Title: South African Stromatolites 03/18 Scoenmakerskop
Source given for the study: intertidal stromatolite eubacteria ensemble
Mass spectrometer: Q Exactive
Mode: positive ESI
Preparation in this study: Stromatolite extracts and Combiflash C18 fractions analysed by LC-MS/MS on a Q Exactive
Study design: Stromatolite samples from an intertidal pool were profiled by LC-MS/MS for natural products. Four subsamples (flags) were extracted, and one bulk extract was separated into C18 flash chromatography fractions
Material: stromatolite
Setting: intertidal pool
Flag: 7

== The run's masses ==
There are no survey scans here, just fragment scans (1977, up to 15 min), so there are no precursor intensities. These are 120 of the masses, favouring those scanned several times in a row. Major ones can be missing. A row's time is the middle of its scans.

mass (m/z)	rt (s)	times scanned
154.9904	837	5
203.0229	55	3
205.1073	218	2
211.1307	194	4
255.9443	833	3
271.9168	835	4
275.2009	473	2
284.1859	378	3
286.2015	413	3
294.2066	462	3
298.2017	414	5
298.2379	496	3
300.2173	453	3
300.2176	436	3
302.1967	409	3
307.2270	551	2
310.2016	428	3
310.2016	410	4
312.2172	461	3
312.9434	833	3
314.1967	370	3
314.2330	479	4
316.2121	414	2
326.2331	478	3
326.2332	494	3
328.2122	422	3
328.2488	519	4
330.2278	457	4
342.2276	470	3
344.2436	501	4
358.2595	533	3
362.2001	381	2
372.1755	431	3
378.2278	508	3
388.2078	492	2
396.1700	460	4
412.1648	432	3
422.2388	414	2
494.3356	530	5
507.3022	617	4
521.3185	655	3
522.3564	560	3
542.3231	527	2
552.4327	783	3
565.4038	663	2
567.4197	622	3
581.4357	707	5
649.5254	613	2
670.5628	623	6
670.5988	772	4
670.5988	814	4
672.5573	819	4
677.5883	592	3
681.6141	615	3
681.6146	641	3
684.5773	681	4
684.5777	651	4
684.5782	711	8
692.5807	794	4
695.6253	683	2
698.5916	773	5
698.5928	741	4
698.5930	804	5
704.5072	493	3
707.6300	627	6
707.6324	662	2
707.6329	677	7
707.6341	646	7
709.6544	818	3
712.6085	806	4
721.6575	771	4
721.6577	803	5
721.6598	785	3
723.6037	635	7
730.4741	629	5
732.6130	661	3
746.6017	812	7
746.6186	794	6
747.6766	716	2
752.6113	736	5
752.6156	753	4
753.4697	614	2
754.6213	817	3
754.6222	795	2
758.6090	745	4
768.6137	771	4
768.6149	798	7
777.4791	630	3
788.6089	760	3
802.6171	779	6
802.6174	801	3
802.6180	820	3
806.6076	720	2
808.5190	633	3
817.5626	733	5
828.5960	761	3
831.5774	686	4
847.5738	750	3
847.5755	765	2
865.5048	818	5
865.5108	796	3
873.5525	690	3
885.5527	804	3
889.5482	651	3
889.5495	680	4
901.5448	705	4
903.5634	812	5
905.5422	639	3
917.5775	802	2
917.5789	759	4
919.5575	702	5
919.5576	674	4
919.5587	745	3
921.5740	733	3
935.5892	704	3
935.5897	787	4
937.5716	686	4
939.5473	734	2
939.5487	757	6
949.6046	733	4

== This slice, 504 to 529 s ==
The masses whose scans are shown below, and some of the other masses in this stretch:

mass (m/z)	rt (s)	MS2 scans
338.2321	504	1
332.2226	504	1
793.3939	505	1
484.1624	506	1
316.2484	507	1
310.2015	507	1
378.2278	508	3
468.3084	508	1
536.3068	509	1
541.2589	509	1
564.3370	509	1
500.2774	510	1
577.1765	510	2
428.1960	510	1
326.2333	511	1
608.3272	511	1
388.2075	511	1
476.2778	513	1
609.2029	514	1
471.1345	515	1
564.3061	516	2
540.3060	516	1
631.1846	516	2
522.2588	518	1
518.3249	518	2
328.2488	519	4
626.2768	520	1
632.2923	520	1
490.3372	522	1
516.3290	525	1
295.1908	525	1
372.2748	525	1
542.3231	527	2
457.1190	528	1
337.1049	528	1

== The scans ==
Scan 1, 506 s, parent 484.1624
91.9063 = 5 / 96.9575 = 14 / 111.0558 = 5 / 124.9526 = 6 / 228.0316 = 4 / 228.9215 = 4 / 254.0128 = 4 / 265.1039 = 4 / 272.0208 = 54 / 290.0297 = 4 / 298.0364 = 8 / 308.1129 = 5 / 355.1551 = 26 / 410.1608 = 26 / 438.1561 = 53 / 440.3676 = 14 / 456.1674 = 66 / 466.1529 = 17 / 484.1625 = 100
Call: Ion formula probably C26H22N5O5+. (p = 0.55).
Assigned peaks:
  111.0558 = C5H7N2O+
  355.1551 = C22H19N4O+
  410.1608 = C24H20N5O2+ (C2H2O3 lost)
  438.1561 = C25H20N5O3+ (CH2O2 lost)
  456.1674 = C25H22N5O4+ (CO lost)
  466.1529 = C26H20N5O4+ (H2O lost)
  484.1625 = C26H22N5O5+ (precursor)

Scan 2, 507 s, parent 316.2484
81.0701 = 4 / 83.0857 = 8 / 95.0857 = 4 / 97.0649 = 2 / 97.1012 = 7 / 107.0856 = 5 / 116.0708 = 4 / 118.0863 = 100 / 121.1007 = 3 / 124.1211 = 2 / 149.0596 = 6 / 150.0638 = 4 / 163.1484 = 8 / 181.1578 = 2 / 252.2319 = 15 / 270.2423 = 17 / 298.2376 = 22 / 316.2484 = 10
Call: Ion formula C17H34NO4+; adduct and structure open. (p = 1.00). Likely class: Carboxylic acids and derivatives.
Assigned peaks:
  81.0701 = C6H9+
  83.0857 = C6H11+
  95.0857 = C7H11+
  97.1012 = C7H13+
  107.0856 = C8H11+
  116.0708 = C5H10NO2+
  118.0863 = C5H12NO2+
  149.0596 = C9H9O2+
  163.1484 = C12H19+
  252.2319 = C16H30NO+ (CH2O2 + H2O lost)
  270.2423 = C16H32NO2+ (CH2O2 lost)
  298.2376 = C17H32NO3+ (H2O lost)
  316.2484 = C17H34NO4+ (precursor)

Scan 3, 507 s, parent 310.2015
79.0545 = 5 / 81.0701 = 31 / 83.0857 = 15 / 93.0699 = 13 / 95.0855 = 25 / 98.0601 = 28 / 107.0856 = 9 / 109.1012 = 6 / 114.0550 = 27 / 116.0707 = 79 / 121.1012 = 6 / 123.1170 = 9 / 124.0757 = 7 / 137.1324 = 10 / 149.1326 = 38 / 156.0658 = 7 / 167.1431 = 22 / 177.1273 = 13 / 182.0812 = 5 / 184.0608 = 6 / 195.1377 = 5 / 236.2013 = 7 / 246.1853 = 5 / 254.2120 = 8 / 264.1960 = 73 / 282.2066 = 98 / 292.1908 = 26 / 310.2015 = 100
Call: Ion formula C17H28NO4+; adduct and structure open. (p = 0.99). Likely class: Carboxylic acids and derivatives.
Assigned peaks:
  79.0545 = C6H7+
  81.0701 = C6H9+
  83.0857 = C6H11+
  93.0699 = C7H9+
  95.0855 = C7H11+
  98.0601 = C5H8NO+
  107.0856 = C8H11+
  109.1012 = C8H13+
  114.0550 = C5H8NO2+
  116.0707 = C5H10NO2+
  121.1012 = C9H13+
  123.1170 = C9H15+
  124.0757 = C7H10NO+
  137.1324 = C10H17+
  149.1326 = C11H17+
  156.0658 = C7H10NO3+
  167.1431 = C11H19O+
  177.1273 = C12H17O+
  182.0812 = C9H12NO3+
  184.0608 = C8H10NO4+
  195.1377 = C12H19O2+
  236.2013 = C15H26NO+ (C2H2O3 lost)
  246.1853 = C16H24NO+ (CH2O2 + H2O lost)
  254.2120 = C15H28NO2+ (C2O2 lost)
  264.1960 = C16H26NO2+ (CH2O2 lost)
  282.2066 = C16H28NO3+ (CO lost)
  292.1908 = C17H26NO3+ (H2O lost)
  310.2015 = C17H28NO4+ (precursor)

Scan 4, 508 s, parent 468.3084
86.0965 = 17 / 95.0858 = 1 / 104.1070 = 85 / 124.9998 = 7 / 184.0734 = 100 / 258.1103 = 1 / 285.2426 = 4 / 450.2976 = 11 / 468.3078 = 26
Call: Fragments are those of a lysophosphatidylcholine. Mass fits LPC 14:0, C22H46NO7P, as [M+H]+.
Assigned peaks:
  86.0965 = C5H12N+
  104.1070 = C5H14NO+
  124.9998 = C2H6O4P+
  184.0734 = C5H15NO4P+
  450.2976 = C22H45NO6P+ (H2O lost)
  468.3078 = C22H47NO7P+ (precursor)

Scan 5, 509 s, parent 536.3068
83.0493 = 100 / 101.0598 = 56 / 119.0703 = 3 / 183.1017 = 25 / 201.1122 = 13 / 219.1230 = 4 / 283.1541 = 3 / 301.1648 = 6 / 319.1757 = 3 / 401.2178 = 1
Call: Likely formula C25H42O11 ([M+NH4]+, ion C25H46NO11+). (p = 0.94).
Assigned peaks:
  83.0493 = C5H7O+
  101.0598 = C5H9O2+
  183.1017 = C10H15O3+
  201.1122 = C10H17O4+
  301.1648 = C15H25O6+

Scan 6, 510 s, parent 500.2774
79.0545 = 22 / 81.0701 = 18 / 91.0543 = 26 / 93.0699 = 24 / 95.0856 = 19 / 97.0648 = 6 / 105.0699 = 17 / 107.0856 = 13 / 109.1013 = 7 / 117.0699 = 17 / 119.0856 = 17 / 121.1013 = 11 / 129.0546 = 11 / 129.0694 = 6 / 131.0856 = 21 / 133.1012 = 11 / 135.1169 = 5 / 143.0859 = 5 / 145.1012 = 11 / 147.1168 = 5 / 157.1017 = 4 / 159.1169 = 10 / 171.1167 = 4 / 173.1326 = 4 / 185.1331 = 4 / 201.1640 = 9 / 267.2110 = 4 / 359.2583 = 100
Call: Lipid: LPE 20:5 (C25H42NO7P, [M+H]+). The chain is known only by its carbons and double bonds.
Assigned peaks:
  79.0545 = C6H7+
  81.0701 = C6H9+
  91.0543 = C7H7+
  93.0699 = C7H9+
  95.0856 = C7H11+
  97.0648 = C6H9O+
  105.0699 = C8H9+
  107.0856 = C8H11+
  109.1013 = C8H13+
  117.0699 = C9H9+
  119.0856 = C9H11+
  121.1013 = C9H13+
  129.0546 = C6H9O3+
  129.0694 = C10H9+
  131.0856 = C10H11+
  133.1012 = C10H13+
  135.1169 = C10H15+
  143.0859 = C11H11+
  145.1012 = C11H13+
  147.1168 = C11H15+
  157.1017 = C12H13+
  159.1169 = C12H15+
  173.1326 = C13H17+
  201.1640 = C15H21+
  359.2583 = C23H35O3+

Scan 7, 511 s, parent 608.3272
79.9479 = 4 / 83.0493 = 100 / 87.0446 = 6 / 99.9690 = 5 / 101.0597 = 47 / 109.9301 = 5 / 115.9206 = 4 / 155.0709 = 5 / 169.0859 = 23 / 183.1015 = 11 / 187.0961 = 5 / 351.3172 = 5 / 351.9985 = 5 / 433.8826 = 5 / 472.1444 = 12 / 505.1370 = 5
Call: Likely formula C28H46O13 ([M+NH4]+, ion C28H50NO13+). (p = 0.97). Likely class: Carboxylic acids and derivatives.
Assigned peaks:
  83.0493 = C5H7O+
  87.0446 = C4H7O2+
  101.0597 = C5H9O2+
  155.0709 = C8H11O3+
  169.0859 = C9H13O3+
  183.1015 = C10H15O3+
  187.0961 = C9H15O4+

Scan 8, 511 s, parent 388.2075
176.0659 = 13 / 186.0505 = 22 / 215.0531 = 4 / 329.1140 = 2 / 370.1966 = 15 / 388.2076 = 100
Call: Neutral losses: H2O to 370.1966. Tentative formulas, best first: C19H35NO3PS+ 0.43.

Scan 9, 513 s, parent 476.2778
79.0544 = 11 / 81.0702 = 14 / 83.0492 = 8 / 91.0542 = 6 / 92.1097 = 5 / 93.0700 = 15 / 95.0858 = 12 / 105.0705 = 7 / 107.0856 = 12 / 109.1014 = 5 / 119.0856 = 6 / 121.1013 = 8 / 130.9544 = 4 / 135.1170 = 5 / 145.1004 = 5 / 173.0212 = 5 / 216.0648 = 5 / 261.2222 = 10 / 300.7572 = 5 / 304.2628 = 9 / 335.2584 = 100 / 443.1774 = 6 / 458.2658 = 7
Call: Level 3: LPE 18:3 | C23H42NO7P | [M+H]+. The chain is known only by its carbons and double bonds.
Assigned peaks:
  79.0544 = C6H7+
  81.0702 = C6H9+
  83.0492 = C5H7O+
  91.0542 = C7H7+
  93.0700 = C7H9+
  95.0858 = C7H11+
  105.0705 = C8H9+
  107.0856 = C8H11+
  109.1014 = C8H13+
  119.0856 = C9H11+
  121.1013 = C9H13+
  135.1170 = C10H15+
  145.1004 = C11H13+
  173.0212 = C3H10O6P+
  216.0648 = C12H10NO3+
  261.2222 = C18H29O+
  304.2628 = C20H34NO+
  335.2584 = C21H35O3+
  458.2658 = C23H41NO6P+ (H2O lost)

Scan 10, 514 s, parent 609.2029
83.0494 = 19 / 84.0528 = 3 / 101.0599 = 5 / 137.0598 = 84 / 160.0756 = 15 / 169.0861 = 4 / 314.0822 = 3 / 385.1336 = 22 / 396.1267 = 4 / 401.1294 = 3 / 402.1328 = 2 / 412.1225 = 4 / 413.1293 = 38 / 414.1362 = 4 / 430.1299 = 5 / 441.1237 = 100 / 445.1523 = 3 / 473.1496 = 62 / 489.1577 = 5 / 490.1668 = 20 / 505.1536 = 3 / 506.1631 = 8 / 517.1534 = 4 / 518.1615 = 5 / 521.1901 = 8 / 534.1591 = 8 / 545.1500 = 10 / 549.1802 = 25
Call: [M+H]+ of C38H28N2O6; a weak lead is COC(c1ccc(O)cc1)C1(OC)C(=O)C(=C2C(=O)C(=Cc3ccc(O)cc3)c3[nH]c4ccccc4c32)c2c1[nH]c1ccccc21 or something close to it. (p = 0.51).
Candidates for C38H28N2O6 [M+H]+, with the chance of each:
  COC(c1ccc(O)cc1)C1(OC)C(=O)C(=C2C(=O)C(=Cc3ccc(O)cc3)c3[nH]c4ccccc4c32)c2c1[nH]c1ccccc21: 0.30
  none of these: 0.70
Assigned peaks:
  83.0494 = C5H7O+
  101.0599 = C5H9O2+
  137.0598 = C8H9O2+
  160.0756 = C10H10NO+
  169.0861 = C9H13O3+
  385.1336 = C27H17N2O+
  413.1293 = C28H17N2O2+
  430.1299 = C25H20NO6+
  441.1237 = C29H17N2O3+
  473.1496 = C30H21N2O4+
  490.1668 = C31H24NO5+
  518.1615 = C32H24NO6+ (C6H5N lost)
  545.1500 = C36H21N2O4+
  549.1802 = C36H25N2O4+ (C2H4O2 lost)

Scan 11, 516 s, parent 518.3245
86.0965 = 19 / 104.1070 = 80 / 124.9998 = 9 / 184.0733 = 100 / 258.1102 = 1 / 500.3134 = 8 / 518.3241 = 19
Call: lysophosphatidylcholine; LPC 18:3; C26H48NO7P; [M+H]+.
Assigned peaks:
  86.0965 = C5H12N+
  104.1070 = C5H14NO+
  124.9998 = C2H6O4P+
  184.0733 = C5H15NO4P+
  500.3134 = C26H47NO6P+ (H2O lost)
  518.3241 = C26H49NO7P+ (precursor)

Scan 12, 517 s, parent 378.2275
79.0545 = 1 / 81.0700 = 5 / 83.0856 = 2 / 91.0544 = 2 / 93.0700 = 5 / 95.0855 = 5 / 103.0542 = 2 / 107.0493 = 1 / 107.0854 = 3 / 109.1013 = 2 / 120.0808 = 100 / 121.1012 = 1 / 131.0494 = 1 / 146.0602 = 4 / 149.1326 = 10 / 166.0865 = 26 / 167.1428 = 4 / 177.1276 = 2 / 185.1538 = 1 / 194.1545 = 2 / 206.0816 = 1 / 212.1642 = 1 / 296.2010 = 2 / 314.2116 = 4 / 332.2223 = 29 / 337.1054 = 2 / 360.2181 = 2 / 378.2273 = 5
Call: Likely formula C21H31NO5 ([M+H]+, ion C21H32NO5+). (p = 0.97). Likely class: Carboxylic acids and derivatives.
Assigned peaks:
  81.0700 = C6H9+
  93.0700 = C7H9+
  95.0855 = C7H11+
  120.0808 = C8H10N+
  149.1326 = C11H17+
  166.0865 = C9H12NO2+
  332.2223 = C20H30NO3+ (CH2O2 lost)
  378.2273 = C21H32NO5+ (precursor)

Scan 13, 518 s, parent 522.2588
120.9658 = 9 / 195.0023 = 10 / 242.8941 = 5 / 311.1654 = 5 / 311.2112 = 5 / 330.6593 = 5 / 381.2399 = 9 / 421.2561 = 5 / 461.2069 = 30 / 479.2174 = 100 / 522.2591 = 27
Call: Tentatively the lipid LPE 20:5 (C25H42NO7P, [M+Na]+). (p = 0.67).
Assigned peaks:
  195.0023 = C3H9NaO6P+
  381.2399 = C23H34NaO3+
  461.2069 = C23H35NaO6P+ (C2H7NO lost)
  479.2174 = C23H37NaO7P+ (C2H5N lost)
  522.2591 = C25H42NNaO7P+ (precursor)

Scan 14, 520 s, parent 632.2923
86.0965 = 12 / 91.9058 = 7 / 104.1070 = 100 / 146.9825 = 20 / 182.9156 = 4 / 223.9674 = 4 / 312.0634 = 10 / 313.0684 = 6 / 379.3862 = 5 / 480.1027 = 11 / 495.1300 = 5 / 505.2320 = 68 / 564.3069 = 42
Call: Fragments with one fitting formula: 104.1070 C5H14NO+, 86.0965 C5H12N+. Possible markers: 104.1070 (choline).

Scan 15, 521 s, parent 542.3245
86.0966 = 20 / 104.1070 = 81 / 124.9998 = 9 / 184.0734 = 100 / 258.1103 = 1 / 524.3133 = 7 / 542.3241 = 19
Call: Level 3: LPC 20:5 | C28H48NO7P | [M+H]+.
Assigned peaks:
  86.0966 = C5H12N+
  104.1070 = C5H14NO+
  124.9998 = C2H6O4P+
  184.0734 = C5H15NO4P+
  524.3133 = C28H47NO6P+ (H2O lost)
  542.3241 = C28H49NO7P+ (precursor)

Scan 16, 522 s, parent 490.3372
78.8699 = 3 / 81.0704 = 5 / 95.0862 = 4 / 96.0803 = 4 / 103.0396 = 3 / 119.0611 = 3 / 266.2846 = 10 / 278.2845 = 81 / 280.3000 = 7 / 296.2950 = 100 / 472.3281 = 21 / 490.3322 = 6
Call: Likely formula C25H47NO8 ([M+H]+, ion C25H48NO8+). (p = 0.85). Likely class: Carboxylic acids and derivatives.
Candidates for C25H47NO8 [M+H]+, with the chance of each:
  AAL Toxin TC1, CCC(C)C(O)C(CC(C)CCCCCCCCC(O)CN)OC(=O)CC(CC(=O)O)C(=O)O: 0.48
  AAL Toxin TC2, CCC(C)C(OC(=O)CC(CC(=O)O)C(=O)O)C(O)CC(C)CCCCCCCCC(O)CN: 0.23
  none of these: 0.29
Assigned peaks:
  81.0704 = C6H9+
  95.0862 = C7H11+
  266.2846 = C18H36N+
  278.2845 = C19H36N+
  280.3000 = C19H38N+
  296.2950 = C19H38NO+
  472.3281 = C25H46NO7+ (H2O lost)
  490.3322 = C25H48NO8+ (precursor)

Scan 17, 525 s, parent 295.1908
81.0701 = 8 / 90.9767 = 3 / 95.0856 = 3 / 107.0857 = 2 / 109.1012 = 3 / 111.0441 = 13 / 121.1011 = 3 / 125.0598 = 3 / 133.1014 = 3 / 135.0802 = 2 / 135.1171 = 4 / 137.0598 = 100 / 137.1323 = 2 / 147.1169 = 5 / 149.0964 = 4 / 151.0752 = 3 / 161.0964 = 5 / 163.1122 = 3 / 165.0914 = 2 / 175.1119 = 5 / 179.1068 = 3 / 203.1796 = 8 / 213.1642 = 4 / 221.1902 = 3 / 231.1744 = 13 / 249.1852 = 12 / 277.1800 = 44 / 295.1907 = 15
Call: Ion formula C17H27O4+; adduct and structure open. (p = 0.99).
Assigned peaks:
  81.0701 = C6H9+
  111.0441 = C6H7O2+
  135.1171 = C10H15+
  137.0598 = C8H9O2+
  147.1169 = C11H15+
  161.0964 = C11H13O+
  175.1119 = C12H15O+
  203.1796 = C15H23+ (C2H4O4 lost)
  231.1744 = C16H23O+ (CH2O2 + H2O lost)
  249.1852 = C16H25O2+ (CH2O2 lost)
  277.1800 = C17H25O3+ (H2O lost)
  295.1907 = C17H27O4+ (precursor)

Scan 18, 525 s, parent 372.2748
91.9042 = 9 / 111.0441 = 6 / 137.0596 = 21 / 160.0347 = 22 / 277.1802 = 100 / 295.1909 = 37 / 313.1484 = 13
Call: Ion formula probably C20H38NO5+. (p = 0.62).
Assigned peaks:
  111.0441 = C6H7O2+
  137.0596 = C8H9O2+
  277.1802 = C17H25O3+
  295.1909 = C17H27O4+

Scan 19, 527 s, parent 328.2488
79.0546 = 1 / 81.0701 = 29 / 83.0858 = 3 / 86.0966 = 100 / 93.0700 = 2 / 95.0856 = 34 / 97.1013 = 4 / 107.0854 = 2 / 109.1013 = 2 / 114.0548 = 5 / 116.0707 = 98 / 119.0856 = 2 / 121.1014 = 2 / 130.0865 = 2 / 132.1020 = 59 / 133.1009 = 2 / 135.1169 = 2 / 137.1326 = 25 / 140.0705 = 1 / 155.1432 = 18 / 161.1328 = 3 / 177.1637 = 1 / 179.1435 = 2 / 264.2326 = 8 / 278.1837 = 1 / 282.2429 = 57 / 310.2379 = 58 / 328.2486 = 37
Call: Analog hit: 3-hydroxydecanoyl leucine | CCCCCCCC(O)CC(=O)NC(CC(C)C)C(=O)O | [M+H]+ | delta +26.0157 | +C2H2. So [M+H]+ of C18H33NO4. The scaffold is a hypothesis.
Assigned peaks:
  79.0546 = C6H7+
  81.0701 = C6H9+
  83.0858 = C6H11+
  86.0966 = C5H12N+
  93.0700 = C7H9+
  95.0856 = C7H11+
  107.0854 = C8H11+
  109.1013 = C8H13+
  119.0856 = C9H11+
  121.1014 = C9H13+
  130.0865 = C6H12NO2+
  132.1020 = C6H14NO2+
  133.1009 = C10H13+
  135.1169 = C10H15+
  137.1326 = C10H17+
  161.1328 = C12H17+
  179.1435 = C12H19O+
  264.2326 = C17H30NO+ (CH2O2 + H2O lost)
  282.2429 = C17H32NO2+ (CH2O2 lost)
  310.2379 = C18H32NO3+ (H2O lost)
  328.2486 = C18H34NO4+ (precursor)

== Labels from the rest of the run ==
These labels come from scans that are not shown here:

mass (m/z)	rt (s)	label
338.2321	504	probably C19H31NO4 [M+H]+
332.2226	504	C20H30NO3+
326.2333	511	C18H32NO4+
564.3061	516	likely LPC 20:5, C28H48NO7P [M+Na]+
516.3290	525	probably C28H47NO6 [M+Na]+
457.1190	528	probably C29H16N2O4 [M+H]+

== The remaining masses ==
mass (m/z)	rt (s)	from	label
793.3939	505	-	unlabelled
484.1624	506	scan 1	tentatively C26H22N5O5+
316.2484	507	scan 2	C17H34NO4+
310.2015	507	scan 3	C17H28NO4+
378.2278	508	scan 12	probably C21H31NO5 [M+H]+
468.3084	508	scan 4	LPC 14:0, C22H46NO7P [M+H]+
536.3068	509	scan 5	probably C25H42O11 [M+NH4]+
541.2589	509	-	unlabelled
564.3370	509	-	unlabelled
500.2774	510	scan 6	LPE 20:5, C25H42NO7P [M+H]+
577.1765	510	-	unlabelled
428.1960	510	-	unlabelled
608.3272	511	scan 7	probably C28H46O13 [M+NH4]+
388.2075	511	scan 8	unlabelled
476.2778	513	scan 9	LPE 18:3, C23H42NO7P [M+H]+
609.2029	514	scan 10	tentatively COC(c1ccc(O)cc1)C1(OC)C(=O)C(=C2C(=O)C(=Cc3ccc(O)cc3)c3[nH]c4ccccc4c32)c2c1[nH]c1ccccc21 or an isomer, C38H28N2O6 [M+H]+
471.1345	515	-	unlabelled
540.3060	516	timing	probably [M+Na]+ of the molecule that gives 518.3249 (LPC 18:3)
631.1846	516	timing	probably [M+Na]+ of the molecule that gives 609.2029 (C38H28N2O6)
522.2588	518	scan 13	tentatively LPE 20:5, C25H42NO7P [M+Na]+
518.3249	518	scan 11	LPC 18:3, C26H48NO7P [M+H]+
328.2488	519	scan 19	probably C18H33NO4 [M+H]+
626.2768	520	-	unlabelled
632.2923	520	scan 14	unlabelled
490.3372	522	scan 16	probably C25H47NO8 [M+H]+
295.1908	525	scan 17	C17H27O4+
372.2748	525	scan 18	tentatively C20H38NO5+
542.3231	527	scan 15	LPC 20:5, C28H48NO7P [M+H]+
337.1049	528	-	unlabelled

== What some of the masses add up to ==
- At 514 s, 2 masses probably come from one molecule, tentatively COC(c1ccc(O)cc1)C1(OC)C(=O)C(=C2C(=O)C(=Cc3ccc(O)cc3)c3[nH]c4ccccc4c32)c2c1[nH]c1ccccc21 or an isomer (C38H28N2O6): 609.2029 [M+H]+ and 631.1846 [M+Na]+.
- At 518 s, 2 masses probably come from one molecule, LPC 18:3 (C26H48NO7P): 518.3249 [M+H]+ and 540.3060 [M+Na]+.